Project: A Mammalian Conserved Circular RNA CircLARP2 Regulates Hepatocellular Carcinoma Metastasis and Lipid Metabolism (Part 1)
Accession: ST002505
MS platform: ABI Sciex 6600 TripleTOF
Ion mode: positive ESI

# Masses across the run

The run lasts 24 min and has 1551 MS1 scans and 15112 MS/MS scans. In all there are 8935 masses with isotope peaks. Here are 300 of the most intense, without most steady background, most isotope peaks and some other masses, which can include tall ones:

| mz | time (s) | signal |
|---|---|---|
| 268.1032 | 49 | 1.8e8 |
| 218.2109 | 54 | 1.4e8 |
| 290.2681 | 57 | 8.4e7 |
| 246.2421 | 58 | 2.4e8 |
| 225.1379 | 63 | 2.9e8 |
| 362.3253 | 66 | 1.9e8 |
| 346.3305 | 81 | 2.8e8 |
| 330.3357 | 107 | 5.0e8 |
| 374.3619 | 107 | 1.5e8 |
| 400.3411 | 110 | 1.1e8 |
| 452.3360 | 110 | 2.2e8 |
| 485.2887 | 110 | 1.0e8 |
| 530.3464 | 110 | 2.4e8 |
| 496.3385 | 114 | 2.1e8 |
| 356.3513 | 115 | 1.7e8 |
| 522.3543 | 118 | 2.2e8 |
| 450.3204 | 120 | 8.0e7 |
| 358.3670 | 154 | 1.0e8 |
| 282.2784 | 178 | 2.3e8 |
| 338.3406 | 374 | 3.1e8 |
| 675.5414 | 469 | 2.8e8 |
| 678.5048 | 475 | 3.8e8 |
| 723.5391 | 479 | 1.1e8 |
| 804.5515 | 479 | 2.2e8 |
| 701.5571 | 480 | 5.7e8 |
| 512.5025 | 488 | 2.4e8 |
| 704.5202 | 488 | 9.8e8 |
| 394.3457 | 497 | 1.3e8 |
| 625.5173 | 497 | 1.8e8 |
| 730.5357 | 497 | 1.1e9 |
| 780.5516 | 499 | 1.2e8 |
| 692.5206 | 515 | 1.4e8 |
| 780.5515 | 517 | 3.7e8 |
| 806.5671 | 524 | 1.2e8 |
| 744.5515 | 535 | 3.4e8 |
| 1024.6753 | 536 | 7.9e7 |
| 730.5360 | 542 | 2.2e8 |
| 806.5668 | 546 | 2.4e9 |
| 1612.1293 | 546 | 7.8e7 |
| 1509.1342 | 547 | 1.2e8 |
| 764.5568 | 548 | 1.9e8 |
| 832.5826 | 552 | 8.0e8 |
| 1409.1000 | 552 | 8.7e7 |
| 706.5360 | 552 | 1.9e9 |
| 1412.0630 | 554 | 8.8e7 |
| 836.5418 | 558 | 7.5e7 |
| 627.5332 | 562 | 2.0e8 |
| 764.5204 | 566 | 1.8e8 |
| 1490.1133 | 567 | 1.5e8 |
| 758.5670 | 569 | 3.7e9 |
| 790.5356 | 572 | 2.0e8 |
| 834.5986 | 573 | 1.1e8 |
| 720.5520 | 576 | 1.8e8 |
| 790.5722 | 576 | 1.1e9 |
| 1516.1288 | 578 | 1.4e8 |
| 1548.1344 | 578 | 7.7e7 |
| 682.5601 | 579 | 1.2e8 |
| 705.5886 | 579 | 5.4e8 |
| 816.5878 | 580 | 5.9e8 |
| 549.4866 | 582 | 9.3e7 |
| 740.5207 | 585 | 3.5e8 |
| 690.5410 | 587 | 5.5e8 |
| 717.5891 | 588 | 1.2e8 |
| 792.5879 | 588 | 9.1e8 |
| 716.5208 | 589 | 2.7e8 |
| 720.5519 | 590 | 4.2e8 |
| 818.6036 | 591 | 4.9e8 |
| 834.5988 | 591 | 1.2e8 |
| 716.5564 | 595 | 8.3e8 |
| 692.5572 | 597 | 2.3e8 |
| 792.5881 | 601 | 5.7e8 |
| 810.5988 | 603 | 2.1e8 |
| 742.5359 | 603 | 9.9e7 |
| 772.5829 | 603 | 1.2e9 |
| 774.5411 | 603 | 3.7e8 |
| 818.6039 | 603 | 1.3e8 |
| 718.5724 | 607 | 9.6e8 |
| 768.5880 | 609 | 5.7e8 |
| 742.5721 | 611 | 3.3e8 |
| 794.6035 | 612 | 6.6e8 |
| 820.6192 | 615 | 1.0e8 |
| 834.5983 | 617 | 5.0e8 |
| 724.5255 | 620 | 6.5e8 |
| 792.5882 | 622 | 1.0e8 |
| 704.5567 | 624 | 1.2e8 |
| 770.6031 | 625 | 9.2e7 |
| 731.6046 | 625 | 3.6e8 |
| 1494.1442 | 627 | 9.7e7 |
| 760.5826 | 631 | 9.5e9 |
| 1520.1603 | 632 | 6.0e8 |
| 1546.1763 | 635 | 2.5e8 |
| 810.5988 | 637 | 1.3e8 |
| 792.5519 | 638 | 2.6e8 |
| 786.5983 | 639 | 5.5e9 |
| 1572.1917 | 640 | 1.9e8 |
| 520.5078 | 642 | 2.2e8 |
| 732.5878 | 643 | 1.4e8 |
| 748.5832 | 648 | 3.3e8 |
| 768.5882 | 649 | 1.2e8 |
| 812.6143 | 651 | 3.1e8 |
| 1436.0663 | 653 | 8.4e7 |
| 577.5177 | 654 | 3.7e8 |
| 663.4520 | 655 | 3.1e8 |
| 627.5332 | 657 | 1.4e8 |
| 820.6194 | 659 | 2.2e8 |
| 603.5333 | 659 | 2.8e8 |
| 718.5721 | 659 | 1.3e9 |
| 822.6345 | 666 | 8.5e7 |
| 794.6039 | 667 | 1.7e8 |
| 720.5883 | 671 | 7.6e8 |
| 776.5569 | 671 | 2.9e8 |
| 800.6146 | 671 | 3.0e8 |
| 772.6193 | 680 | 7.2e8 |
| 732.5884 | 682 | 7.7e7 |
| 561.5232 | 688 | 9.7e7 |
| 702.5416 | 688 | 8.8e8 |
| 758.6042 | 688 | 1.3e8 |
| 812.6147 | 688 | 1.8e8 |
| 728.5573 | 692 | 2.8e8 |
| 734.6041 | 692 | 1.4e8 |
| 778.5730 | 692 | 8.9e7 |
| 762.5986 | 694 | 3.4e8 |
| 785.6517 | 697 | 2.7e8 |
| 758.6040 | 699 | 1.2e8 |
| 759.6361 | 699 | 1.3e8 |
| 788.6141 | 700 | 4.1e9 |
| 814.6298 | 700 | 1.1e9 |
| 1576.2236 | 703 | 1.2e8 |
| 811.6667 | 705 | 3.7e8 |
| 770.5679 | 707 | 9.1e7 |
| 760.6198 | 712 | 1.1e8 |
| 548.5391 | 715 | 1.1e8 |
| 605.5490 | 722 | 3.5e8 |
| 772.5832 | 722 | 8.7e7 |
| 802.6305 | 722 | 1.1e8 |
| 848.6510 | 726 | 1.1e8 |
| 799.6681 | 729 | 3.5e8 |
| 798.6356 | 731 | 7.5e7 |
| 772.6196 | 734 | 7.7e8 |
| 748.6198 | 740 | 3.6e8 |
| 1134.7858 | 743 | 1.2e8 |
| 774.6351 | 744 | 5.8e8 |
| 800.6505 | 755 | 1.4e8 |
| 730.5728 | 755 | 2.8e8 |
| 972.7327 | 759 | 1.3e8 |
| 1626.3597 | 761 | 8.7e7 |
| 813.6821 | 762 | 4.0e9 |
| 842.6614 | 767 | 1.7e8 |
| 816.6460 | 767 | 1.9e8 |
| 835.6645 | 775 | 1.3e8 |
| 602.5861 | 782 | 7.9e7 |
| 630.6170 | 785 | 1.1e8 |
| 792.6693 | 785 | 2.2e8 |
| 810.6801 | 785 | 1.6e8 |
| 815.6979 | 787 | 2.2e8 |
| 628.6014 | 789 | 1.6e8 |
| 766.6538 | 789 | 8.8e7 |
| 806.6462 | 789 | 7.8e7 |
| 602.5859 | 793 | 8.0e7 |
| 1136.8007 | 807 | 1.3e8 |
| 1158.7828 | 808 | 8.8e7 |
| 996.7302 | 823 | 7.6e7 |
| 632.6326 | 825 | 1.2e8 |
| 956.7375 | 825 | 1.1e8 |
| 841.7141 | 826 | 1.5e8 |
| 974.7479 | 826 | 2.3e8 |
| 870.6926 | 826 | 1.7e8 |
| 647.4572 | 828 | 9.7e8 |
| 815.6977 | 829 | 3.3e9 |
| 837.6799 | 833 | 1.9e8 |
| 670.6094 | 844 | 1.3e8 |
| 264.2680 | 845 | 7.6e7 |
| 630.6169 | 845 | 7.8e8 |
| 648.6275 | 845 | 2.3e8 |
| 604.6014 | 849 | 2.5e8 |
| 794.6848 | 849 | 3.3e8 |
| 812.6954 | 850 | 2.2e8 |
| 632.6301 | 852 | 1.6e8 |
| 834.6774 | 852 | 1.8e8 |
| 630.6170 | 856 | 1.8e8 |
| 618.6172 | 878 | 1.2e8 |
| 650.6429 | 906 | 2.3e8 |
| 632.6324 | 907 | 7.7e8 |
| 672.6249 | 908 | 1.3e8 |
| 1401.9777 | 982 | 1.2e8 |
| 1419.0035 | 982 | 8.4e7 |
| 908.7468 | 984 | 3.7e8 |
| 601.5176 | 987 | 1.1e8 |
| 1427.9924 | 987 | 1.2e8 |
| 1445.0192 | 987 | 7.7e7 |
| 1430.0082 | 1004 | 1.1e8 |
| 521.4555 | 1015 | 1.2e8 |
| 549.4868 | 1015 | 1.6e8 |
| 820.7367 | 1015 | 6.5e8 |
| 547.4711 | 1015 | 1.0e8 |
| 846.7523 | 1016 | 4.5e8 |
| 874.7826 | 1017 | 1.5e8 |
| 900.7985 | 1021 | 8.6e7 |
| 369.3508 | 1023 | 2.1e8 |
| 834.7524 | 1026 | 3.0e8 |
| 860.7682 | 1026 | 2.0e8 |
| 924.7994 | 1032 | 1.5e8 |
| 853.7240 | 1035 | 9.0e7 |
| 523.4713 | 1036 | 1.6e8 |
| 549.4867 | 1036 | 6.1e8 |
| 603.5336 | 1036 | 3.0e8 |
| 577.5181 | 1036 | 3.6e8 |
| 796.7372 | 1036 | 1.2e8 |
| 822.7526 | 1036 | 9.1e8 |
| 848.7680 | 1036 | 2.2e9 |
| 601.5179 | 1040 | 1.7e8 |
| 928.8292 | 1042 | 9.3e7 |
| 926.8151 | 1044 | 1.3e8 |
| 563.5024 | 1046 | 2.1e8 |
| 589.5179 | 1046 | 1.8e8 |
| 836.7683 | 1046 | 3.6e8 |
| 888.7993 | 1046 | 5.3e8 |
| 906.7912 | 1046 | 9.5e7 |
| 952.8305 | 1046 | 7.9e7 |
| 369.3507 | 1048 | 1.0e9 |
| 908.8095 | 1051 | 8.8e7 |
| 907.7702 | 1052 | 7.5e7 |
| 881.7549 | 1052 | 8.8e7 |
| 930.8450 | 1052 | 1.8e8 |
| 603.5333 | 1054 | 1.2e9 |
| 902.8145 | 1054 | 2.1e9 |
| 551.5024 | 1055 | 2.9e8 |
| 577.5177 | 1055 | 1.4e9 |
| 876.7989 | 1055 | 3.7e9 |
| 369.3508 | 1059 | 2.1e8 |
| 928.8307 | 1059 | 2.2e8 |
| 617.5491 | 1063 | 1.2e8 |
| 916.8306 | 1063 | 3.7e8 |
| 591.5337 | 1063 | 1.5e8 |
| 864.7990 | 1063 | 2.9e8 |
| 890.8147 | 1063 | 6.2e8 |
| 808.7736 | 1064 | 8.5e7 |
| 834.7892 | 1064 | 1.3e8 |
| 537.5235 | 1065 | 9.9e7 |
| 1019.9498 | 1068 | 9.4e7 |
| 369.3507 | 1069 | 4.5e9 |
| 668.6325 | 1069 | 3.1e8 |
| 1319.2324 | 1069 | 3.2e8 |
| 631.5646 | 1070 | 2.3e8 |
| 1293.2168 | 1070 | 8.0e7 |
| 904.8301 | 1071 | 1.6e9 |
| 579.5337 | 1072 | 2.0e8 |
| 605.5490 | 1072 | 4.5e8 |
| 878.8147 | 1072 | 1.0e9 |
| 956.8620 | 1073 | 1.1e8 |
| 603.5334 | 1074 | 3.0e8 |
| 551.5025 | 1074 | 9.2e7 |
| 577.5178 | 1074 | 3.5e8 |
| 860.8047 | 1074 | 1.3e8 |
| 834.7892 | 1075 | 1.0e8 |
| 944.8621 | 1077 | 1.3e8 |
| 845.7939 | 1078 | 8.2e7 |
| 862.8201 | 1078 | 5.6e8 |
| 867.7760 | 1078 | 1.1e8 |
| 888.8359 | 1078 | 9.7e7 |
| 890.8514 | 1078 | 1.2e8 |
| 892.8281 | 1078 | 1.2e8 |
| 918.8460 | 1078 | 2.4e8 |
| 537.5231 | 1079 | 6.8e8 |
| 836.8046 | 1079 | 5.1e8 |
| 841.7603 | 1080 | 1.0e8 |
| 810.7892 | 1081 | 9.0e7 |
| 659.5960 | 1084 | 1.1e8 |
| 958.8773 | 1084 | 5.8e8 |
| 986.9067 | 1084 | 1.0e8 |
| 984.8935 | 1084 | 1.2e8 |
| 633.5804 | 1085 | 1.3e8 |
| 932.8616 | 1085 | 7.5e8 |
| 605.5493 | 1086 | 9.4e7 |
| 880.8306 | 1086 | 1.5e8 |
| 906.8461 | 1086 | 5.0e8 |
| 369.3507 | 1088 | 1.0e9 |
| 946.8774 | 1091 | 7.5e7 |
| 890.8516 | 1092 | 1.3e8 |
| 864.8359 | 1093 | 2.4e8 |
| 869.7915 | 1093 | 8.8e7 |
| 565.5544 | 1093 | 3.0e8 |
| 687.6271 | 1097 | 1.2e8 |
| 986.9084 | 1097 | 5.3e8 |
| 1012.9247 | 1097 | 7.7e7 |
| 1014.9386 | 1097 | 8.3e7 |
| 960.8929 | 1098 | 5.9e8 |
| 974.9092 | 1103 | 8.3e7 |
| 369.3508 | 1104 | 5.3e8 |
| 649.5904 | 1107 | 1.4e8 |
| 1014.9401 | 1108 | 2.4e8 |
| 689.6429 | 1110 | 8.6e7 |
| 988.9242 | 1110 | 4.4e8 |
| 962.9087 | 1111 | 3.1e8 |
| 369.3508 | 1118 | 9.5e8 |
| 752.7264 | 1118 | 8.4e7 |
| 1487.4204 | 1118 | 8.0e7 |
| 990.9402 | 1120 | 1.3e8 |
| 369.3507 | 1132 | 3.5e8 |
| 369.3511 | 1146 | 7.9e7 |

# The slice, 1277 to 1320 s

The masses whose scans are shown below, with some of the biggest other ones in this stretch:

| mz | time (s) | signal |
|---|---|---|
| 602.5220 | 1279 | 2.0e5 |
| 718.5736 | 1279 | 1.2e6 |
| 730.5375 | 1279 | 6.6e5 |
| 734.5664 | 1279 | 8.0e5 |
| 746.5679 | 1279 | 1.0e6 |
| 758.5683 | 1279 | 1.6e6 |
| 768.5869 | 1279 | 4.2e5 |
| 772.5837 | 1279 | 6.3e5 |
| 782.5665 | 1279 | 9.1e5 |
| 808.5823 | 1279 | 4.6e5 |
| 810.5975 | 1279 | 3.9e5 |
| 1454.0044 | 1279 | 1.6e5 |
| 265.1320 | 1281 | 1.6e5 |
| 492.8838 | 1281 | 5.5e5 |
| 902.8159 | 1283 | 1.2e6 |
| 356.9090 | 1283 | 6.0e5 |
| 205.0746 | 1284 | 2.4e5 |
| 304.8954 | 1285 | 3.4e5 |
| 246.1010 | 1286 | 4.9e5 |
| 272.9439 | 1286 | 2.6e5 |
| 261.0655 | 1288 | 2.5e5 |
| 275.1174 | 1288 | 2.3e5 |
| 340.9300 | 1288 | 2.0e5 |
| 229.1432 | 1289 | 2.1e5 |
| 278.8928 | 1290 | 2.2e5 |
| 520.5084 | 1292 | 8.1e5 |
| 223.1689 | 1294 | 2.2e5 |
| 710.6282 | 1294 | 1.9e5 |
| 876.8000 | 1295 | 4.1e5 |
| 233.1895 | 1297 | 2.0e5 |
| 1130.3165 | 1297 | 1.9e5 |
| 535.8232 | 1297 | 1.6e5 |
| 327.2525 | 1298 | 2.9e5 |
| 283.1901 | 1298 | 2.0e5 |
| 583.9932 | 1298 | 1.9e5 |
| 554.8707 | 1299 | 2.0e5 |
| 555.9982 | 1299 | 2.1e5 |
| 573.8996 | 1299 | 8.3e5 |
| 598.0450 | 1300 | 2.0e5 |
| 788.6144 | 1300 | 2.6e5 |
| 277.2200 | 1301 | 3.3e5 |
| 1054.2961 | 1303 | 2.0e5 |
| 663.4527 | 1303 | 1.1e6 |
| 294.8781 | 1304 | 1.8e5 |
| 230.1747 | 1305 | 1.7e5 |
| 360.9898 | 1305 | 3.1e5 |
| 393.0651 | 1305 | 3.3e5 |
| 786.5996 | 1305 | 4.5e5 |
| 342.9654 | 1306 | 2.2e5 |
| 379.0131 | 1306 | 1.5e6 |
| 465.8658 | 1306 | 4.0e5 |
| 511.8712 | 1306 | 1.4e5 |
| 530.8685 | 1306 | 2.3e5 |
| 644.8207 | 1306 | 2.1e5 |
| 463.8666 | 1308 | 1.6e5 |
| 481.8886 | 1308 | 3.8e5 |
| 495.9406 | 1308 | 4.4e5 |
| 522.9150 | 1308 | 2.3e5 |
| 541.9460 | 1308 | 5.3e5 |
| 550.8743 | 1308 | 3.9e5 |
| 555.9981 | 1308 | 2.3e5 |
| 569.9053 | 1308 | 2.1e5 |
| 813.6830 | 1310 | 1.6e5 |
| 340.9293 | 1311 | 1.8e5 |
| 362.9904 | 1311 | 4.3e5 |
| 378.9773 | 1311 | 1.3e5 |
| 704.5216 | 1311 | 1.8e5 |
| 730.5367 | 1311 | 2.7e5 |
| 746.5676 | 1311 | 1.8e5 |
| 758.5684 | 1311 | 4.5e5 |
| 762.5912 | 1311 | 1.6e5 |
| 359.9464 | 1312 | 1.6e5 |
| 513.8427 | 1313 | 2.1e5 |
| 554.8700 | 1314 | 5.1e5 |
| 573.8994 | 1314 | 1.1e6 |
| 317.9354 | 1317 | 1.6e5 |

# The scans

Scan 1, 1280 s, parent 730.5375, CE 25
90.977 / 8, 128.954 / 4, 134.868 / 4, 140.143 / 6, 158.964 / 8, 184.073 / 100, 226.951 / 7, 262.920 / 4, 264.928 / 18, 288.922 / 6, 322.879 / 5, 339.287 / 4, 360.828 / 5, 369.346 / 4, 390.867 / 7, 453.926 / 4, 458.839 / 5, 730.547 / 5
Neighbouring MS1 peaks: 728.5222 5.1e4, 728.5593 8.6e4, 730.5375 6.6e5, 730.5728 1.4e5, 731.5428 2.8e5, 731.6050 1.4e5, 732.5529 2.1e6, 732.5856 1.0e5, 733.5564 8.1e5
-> Level 3: PC 32:2 | C40H76NO8P | [M+H]+.

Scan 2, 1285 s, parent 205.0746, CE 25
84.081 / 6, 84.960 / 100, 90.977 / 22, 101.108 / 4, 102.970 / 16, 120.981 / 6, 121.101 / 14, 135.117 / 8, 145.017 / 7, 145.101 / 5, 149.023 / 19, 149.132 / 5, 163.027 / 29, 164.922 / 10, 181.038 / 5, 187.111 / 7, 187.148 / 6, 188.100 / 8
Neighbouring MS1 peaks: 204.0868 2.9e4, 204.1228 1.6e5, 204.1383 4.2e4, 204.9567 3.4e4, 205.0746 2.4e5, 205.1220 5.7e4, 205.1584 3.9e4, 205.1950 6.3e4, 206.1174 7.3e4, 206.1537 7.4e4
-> Precursor loses C3H6 to 163.027. Small ions: 84.081 C5H10N+.

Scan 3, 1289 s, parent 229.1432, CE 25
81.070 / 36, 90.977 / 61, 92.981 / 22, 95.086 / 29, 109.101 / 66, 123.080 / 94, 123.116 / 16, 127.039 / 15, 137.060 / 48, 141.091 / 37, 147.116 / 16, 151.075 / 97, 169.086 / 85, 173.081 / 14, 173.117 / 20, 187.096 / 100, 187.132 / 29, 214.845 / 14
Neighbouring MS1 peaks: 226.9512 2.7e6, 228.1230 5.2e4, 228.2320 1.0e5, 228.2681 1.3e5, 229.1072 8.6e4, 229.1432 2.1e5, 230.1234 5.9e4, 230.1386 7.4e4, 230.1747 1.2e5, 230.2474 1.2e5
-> Ion C12H21O4+, likely [M+H]+ of C12H20O4; structure open. (p = 0.91)

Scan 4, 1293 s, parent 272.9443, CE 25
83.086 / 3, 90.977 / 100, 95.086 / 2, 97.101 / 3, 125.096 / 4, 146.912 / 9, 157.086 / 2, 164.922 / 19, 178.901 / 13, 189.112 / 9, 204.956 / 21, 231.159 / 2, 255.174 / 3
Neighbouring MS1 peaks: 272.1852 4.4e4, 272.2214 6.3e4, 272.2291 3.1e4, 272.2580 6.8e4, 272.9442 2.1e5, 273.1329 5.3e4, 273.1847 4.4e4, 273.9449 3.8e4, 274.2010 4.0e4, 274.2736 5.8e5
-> Likely inorganic or metal-containing ion. (p = 0.80)

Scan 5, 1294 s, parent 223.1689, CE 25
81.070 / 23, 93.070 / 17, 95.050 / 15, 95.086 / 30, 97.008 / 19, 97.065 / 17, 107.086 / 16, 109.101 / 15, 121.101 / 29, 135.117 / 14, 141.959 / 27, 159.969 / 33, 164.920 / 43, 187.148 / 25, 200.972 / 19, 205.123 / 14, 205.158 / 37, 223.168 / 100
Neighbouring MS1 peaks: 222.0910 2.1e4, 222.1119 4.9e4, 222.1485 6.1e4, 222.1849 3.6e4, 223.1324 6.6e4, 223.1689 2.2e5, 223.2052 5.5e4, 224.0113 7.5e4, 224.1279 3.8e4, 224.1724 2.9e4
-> Precursor loses H2O to 205.158, 2 H2O to 187.148. Small ions: 121.101 C9H13+, 97.065 C6H9O+, 95.086 C7H11+, 93.070 C7H9+, 81.070 C6H9+.

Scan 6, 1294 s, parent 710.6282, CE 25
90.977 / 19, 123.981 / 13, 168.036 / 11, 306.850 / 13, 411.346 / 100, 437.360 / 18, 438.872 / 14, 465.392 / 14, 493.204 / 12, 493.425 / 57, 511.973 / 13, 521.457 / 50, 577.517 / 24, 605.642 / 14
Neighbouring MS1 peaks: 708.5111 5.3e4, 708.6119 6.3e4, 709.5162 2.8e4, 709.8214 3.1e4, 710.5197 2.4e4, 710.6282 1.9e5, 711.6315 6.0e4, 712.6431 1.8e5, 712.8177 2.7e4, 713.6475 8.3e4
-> Fragments: 521.457 C33H61O4+, 493.425 C31H57O4+, 411.346 C25H47O4+. triacylglycerol; TG 40:1; C43H80O6; [M+NH4]+.

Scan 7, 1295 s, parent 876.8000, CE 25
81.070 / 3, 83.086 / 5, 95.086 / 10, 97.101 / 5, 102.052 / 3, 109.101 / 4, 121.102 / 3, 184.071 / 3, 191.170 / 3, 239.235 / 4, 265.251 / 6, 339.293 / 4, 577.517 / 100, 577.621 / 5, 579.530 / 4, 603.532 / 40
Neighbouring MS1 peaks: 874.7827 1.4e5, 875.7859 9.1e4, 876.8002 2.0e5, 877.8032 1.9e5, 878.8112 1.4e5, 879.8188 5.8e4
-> triacylglycerol; TG 52:2; C55H102O6; [M+NH4]+.

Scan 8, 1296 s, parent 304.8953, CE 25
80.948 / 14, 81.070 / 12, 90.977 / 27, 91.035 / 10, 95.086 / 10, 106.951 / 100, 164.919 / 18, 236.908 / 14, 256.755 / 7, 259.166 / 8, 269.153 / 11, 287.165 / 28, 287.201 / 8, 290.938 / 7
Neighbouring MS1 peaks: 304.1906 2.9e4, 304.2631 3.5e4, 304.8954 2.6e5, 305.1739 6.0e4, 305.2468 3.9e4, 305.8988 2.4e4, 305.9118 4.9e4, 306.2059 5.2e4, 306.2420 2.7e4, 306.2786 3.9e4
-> Likely inorganic or metal-containing ion. (p = 0.80)

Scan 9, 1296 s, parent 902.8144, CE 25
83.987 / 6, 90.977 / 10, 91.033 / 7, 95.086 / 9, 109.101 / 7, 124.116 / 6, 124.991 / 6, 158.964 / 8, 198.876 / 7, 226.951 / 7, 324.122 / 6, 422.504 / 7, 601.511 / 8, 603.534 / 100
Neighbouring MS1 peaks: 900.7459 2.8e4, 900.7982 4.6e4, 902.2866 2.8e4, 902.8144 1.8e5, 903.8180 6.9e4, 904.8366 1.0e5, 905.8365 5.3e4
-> Level 3: TG 54:3 | C57H104O6 | [M+NH4]+.

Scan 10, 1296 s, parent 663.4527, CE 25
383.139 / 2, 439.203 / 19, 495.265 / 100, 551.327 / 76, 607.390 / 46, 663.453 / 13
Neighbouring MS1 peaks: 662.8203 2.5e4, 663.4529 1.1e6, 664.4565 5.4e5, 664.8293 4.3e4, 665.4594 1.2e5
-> [M+H]+, C42H63O4P, CC(C)(C)c1ccc(OP(=O)(Oc2ccc(C(C)(C)C)cc2C(C)(C)C)Oc2ccc(C(C)(C)C)cc2C(C)(C)C)c(C(C)(C)C)c1, Tris(2,4-di-tert-butylphenyl)phosphate [level 2]. Compound class: Organic acids and derivatives / Organic phosphoric acids and derivatives.

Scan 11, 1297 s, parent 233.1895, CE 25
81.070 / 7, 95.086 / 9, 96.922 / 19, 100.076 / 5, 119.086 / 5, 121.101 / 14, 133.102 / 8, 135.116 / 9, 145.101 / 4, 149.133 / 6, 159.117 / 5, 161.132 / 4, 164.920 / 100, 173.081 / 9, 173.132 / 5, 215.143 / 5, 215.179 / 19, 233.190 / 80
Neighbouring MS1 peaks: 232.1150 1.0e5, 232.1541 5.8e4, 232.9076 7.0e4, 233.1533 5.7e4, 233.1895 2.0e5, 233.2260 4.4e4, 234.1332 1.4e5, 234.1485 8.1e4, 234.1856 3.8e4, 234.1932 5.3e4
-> Composition C16H25O+; not identified further. The spectrum may be mixed.

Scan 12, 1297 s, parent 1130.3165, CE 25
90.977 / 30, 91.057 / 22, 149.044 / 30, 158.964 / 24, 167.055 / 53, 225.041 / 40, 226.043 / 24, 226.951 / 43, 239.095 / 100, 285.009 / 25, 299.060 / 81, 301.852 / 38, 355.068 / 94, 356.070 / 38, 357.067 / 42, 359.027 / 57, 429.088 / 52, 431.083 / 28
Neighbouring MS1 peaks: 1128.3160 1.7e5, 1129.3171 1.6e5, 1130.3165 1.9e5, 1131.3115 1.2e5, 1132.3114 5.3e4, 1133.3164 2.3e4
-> Likely siloxane background ion. (p = 0.95)

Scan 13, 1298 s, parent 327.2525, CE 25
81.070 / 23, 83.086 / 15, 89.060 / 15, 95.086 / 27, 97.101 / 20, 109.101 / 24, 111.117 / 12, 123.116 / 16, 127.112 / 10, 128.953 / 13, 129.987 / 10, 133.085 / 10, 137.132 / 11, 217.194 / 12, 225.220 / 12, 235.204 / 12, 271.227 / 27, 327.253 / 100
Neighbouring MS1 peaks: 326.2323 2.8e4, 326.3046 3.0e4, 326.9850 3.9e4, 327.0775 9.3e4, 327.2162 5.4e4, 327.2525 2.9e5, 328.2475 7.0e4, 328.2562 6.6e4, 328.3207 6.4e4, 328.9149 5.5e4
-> Composition C19H35O4+; not identified further. (p = 0.99)

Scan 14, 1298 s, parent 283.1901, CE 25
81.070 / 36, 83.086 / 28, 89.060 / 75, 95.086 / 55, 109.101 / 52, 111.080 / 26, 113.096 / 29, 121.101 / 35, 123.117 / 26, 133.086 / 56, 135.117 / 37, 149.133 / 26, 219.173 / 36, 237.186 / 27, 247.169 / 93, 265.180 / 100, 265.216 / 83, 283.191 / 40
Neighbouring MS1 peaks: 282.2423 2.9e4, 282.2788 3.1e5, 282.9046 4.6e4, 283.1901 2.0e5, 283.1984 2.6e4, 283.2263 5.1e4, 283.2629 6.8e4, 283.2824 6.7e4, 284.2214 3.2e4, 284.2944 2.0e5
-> Assigned product ions: 265.180 C16H25O3+, 247.169 C16H23O2+, 109.101 C8H13+, 95.086 C7H11+. Ion C16H27O4+, likely [M+H]+ of C16H26O4; structure open. (p = 0.77) The spectrum may be mixed.

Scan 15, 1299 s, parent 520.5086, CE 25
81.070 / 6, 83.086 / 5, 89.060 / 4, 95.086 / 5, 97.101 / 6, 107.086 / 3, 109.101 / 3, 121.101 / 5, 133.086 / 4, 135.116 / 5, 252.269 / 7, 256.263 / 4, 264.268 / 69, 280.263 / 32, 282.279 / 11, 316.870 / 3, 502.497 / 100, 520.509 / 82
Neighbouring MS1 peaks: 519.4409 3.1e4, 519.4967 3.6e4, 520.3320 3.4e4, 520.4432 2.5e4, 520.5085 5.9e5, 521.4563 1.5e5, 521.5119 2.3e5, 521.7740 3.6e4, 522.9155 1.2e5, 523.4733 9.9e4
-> Fragments: 502.497 C34H64NO+, 280.263 C18H34NO+, 264.268 C18H34N+. [M+H-H2O]+ of Cer 18:1;O2/16:0, C34H67NO3 (rule-based lipid annotation).

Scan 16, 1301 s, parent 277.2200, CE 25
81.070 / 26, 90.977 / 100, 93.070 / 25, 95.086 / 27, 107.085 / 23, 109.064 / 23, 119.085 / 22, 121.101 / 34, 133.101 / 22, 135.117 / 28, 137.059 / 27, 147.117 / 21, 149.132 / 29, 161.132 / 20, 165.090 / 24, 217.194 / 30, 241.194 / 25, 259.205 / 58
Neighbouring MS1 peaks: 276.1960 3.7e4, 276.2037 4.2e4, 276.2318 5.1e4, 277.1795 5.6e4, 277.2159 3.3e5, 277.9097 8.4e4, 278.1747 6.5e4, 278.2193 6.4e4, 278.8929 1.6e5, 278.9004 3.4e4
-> Unknown.

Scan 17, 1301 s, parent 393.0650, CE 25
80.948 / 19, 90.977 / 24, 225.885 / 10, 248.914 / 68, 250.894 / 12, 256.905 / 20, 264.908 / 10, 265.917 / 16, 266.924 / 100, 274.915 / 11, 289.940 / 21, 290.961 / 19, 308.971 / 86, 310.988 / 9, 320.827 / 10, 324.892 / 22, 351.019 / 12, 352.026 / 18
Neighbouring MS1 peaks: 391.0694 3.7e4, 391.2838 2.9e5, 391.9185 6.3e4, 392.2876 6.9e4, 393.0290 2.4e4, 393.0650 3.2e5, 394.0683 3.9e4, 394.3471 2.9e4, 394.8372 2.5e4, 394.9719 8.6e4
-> Likely inorganic or metal-containing ion. (p = 0.80)

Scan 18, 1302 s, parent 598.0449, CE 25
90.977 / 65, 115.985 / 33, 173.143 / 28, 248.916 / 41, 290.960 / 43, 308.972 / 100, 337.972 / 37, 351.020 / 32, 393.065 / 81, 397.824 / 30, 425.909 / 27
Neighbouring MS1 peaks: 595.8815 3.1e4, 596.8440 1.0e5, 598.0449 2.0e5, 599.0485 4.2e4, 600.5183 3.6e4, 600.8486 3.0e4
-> Likely inorganic or metal-containing ion. (p = 0.65)

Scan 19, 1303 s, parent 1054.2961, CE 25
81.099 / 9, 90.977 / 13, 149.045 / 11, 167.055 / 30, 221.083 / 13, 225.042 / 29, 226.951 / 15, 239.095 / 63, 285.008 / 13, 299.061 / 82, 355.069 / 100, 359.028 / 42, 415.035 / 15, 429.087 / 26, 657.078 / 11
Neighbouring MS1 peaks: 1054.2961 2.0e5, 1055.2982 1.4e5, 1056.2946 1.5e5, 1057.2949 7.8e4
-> Likely siloxane background ion. (p = 0.95)

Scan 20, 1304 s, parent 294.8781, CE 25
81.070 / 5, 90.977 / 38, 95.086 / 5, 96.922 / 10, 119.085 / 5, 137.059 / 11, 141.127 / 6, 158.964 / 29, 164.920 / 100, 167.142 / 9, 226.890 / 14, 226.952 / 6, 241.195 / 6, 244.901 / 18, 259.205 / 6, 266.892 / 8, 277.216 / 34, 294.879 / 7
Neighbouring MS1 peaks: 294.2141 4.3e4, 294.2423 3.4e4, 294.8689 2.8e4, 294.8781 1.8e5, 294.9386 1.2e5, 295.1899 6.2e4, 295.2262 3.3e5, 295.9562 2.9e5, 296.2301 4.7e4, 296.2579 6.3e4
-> Likely inorganic or metal-containing ion. This scan alone may not settle the call. (p = 0.78) The spectrum may be mixed.

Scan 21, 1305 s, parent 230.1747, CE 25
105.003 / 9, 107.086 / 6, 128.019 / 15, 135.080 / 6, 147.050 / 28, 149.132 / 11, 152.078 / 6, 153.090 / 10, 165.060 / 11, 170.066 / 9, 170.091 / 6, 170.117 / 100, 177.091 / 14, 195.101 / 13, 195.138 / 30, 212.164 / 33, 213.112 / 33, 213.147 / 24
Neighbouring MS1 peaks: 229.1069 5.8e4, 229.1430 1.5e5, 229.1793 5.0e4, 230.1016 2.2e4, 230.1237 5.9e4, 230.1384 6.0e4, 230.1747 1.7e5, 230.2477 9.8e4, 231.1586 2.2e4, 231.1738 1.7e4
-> Composition C12H24NO3+; not identified further. (p = 0.91)

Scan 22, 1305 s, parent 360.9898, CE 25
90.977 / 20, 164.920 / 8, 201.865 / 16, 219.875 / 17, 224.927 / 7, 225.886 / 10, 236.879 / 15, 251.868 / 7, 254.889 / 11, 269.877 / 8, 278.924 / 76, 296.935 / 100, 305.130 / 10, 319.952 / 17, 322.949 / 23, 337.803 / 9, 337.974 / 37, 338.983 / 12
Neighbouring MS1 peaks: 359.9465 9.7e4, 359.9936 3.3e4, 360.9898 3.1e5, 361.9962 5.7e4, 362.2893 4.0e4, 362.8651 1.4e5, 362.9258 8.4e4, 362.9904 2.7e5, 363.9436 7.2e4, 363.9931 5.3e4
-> Likely inorganic or metal-containing ion. (p = 0.80)

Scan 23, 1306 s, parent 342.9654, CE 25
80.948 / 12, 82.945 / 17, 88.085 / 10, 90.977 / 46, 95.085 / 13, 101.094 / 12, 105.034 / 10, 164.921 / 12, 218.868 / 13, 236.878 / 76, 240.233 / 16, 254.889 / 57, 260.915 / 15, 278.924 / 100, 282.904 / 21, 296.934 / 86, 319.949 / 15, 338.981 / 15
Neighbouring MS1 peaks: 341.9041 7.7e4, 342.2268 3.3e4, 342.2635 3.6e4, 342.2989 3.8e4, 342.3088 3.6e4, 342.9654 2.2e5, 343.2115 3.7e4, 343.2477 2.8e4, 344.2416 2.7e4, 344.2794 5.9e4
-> Likely inorganic or metal-containing ion. (p = 0.80)

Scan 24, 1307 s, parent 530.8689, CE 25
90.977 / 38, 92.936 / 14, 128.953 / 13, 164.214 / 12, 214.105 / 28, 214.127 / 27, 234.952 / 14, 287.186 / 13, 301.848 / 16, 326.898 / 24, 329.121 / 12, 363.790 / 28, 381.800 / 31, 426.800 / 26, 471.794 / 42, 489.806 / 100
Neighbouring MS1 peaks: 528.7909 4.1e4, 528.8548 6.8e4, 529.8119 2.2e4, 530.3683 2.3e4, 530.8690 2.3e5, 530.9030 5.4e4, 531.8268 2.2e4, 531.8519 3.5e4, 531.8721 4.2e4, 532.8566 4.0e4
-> Likely inorganic or metal-containing ion. (p = 0.65)

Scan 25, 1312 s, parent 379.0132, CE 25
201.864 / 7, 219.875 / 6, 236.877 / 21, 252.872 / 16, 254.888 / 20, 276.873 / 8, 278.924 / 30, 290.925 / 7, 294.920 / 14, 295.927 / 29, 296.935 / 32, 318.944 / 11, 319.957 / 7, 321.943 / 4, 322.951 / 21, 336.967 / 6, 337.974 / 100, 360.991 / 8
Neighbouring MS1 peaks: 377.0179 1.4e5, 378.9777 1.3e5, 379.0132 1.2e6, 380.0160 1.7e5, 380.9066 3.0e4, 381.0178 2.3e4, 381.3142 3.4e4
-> Likely inorganic or metal-containing ion. (p = 0.80)

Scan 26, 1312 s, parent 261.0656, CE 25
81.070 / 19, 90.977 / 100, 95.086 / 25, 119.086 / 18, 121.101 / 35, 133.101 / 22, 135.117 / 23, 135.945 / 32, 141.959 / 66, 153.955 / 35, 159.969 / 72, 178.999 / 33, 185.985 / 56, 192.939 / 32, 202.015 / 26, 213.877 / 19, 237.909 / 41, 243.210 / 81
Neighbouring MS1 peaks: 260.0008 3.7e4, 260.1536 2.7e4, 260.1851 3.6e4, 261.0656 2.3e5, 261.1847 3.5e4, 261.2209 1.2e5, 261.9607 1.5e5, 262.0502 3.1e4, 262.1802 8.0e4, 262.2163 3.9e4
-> Reads as iron adduct ion (FeC9H19NO4+). (p = 0.81)

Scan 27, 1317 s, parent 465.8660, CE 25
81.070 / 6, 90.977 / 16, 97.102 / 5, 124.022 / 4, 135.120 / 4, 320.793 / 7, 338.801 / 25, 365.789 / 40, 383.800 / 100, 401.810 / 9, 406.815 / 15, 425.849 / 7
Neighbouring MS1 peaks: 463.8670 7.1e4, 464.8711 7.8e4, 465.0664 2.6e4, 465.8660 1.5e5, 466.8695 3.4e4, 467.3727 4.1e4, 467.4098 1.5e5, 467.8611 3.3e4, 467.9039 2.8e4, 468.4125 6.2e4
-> Likely inorganic or metal-containing ion. (p = 0.80)

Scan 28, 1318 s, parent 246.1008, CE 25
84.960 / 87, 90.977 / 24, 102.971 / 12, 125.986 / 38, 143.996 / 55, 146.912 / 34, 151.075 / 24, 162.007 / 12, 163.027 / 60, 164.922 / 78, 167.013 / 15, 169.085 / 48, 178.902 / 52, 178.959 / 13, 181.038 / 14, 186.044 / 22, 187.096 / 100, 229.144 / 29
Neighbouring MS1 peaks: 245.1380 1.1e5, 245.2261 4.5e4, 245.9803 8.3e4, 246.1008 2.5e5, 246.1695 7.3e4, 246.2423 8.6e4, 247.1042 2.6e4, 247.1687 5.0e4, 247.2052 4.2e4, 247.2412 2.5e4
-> Not annotated. The spectrum may be mixed.

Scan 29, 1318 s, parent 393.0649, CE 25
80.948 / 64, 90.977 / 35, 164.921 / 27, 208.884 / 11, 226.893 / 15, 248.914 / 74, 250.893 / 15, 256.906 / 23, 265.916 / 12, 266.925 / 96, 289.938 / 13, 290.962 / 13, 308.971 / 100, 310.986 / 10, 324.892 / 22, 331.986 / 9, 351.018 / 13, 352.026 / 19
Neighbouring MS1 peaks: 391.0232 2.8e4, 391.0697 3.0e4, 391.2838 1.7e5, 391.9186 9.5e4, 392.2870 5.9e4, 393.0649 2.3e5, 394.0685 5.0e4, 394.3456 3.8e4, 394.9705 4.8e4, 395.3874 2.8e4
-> Likely inorganic or metal-containing ion. (p = 0.80)

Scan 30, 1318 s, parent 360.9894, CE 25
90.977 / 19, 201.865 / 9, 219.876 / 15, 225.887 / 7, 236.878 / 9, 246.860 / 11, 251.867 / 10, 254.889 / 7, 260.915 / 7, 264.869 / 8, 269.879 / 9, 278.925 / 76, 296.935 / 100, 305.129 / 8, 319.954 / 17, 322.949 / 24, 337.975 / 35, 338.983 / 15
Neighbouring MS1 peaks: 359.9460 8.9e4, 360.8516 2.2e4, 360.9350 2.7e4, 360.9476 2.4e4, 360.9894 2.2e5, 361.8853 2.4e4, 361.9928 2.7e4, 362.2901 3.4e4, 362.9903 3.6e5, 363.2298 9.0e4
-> Likely inorganic or metal-containing ion. (p = 0.80)

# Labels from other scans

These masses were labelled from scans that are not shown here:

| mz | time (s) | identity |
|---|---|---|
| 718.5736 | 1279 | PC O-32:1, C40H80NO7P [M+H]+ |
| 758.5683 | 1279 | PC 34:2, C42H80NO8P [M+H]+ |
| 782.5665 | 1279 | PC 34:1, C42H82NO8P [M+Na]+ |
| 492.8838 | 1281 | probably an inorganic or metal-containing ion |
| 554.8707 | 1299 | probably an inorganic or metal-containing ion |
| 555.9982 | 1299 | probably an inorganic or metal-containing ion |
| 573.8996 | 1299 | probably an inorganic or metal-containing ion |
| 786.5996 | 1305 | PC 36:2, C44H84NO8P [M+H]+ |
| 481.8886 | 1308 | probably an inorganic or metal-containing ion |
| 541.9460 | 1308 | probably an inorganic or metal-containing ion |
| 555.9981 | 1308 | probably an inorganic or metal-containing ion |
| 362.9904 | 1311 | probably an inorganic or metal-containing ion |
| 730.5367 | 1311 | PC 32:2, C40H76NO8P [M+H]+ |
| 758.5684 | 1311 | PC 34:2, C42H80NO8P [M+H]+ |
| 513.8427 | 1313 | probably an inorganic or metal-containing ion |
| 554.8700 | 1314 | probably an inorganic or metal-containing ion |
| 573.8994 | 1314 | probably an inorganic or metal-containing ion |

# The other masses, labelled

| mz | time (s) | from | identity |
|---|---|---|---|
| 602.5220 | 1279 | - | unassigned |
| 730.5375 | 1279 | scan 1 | PC 32:2, C40H76NO8P [M+H]+ |
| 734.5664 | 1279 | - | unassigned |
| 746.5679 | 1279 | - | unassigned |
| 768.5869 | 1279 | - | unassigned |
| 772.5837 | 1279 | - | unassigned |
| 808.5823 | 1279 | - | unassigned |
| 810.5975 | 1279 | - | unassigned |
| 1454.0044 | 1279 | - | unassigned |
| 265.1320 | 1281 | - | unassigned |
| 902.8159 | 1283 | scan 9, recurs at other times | TG 54:3, C57H104O6 [M+NH4]+ (perhaps background, or a peak's tail) |
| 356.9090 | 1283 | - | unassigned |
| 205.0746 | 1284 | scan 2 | unassigned |
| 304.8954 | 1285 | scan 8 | probably an inorganic or metal-containing ion |
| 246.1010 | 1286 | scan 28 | unassigned |
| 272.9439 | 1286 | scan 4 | probably an inorganic or metal-containing ion |
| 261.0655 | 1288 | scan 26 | probably an iron adduct ion |
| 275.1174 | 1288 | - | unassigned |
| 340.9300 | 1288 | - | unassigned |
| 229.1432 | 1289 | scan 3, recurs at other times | probably C12H20O4 [M+H]+ (perhaps background, or a peak's tail) |
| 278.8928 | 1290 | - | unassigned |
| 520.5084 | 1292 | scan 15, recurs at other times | Cer 18:1;O2/16:0, C34H67NO3 [M+H-H2O]+ (perhaps background, or a peak's tail) |
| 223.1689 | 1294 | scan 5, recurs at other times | unassigned (perhaps background, or a peak's tail) |
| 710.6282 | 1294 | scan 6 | TG 40:1, C43H80O6 [M+NH4]+ |
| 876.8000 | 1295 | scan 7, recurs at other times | TG 52:2, C55H102O6 [M+NH4]+ (perhaps background, or a peak's tail) |
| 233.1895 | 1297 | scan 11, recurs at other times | probably C16H25O+ (the spectrum may be mixed) (perhaps background, or a peak's tail) |
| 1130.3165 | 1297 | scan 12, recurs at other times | probably a siloxane background ion (perhaps background, or a peak's tail) |
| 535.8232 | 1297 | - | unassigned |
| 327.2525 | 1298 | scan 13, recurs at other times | C19H35O4+ (perhaps background, or a peak's tail) |
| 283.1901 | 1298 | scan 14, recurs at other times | probably C16H26O4 [M+H]+ (the spectrum may be mixed) (perhaps background, or a peak's tail) |
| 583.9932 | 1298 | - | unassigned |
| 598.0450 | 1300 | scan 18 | probably an inorganic or metal-containing ion |
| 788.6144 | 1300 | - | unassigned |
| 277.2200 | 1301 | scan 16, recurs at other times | unassigned (perhaps background, or a peak's tail) |
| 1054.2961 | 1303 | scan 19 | probably a siloxane background ion |
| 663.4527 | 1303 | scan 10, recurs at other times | putatively Tris(2,4-di-tert-butylphenyl)phosphate, C42H63O4P [M+H]+, usually a lab contaminant (perhaps background, or a peak's tail) |
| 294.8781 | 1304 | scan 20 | probably an inorganic or metal-containing ion |
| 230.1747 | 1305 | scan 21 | C12H24NO3+ |
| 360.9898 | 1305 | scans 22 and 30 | probably an inorganic or metal-containing ion |
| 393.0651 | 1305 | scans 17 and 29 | probably an inorganic or metal-containing ion |
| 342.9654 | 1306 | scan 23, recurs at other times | probably an inorganic or metal-containing ion (perhaps background, or a peak's tail) |
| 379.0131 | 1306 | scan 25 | probably an inorganic or metal-containing ion |
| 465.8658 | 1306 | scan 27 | probably an inorganic or metal-containing ion |
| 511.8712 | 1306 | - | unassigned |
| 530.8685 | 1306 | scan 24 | probably an inorganic or metal-containing ion |
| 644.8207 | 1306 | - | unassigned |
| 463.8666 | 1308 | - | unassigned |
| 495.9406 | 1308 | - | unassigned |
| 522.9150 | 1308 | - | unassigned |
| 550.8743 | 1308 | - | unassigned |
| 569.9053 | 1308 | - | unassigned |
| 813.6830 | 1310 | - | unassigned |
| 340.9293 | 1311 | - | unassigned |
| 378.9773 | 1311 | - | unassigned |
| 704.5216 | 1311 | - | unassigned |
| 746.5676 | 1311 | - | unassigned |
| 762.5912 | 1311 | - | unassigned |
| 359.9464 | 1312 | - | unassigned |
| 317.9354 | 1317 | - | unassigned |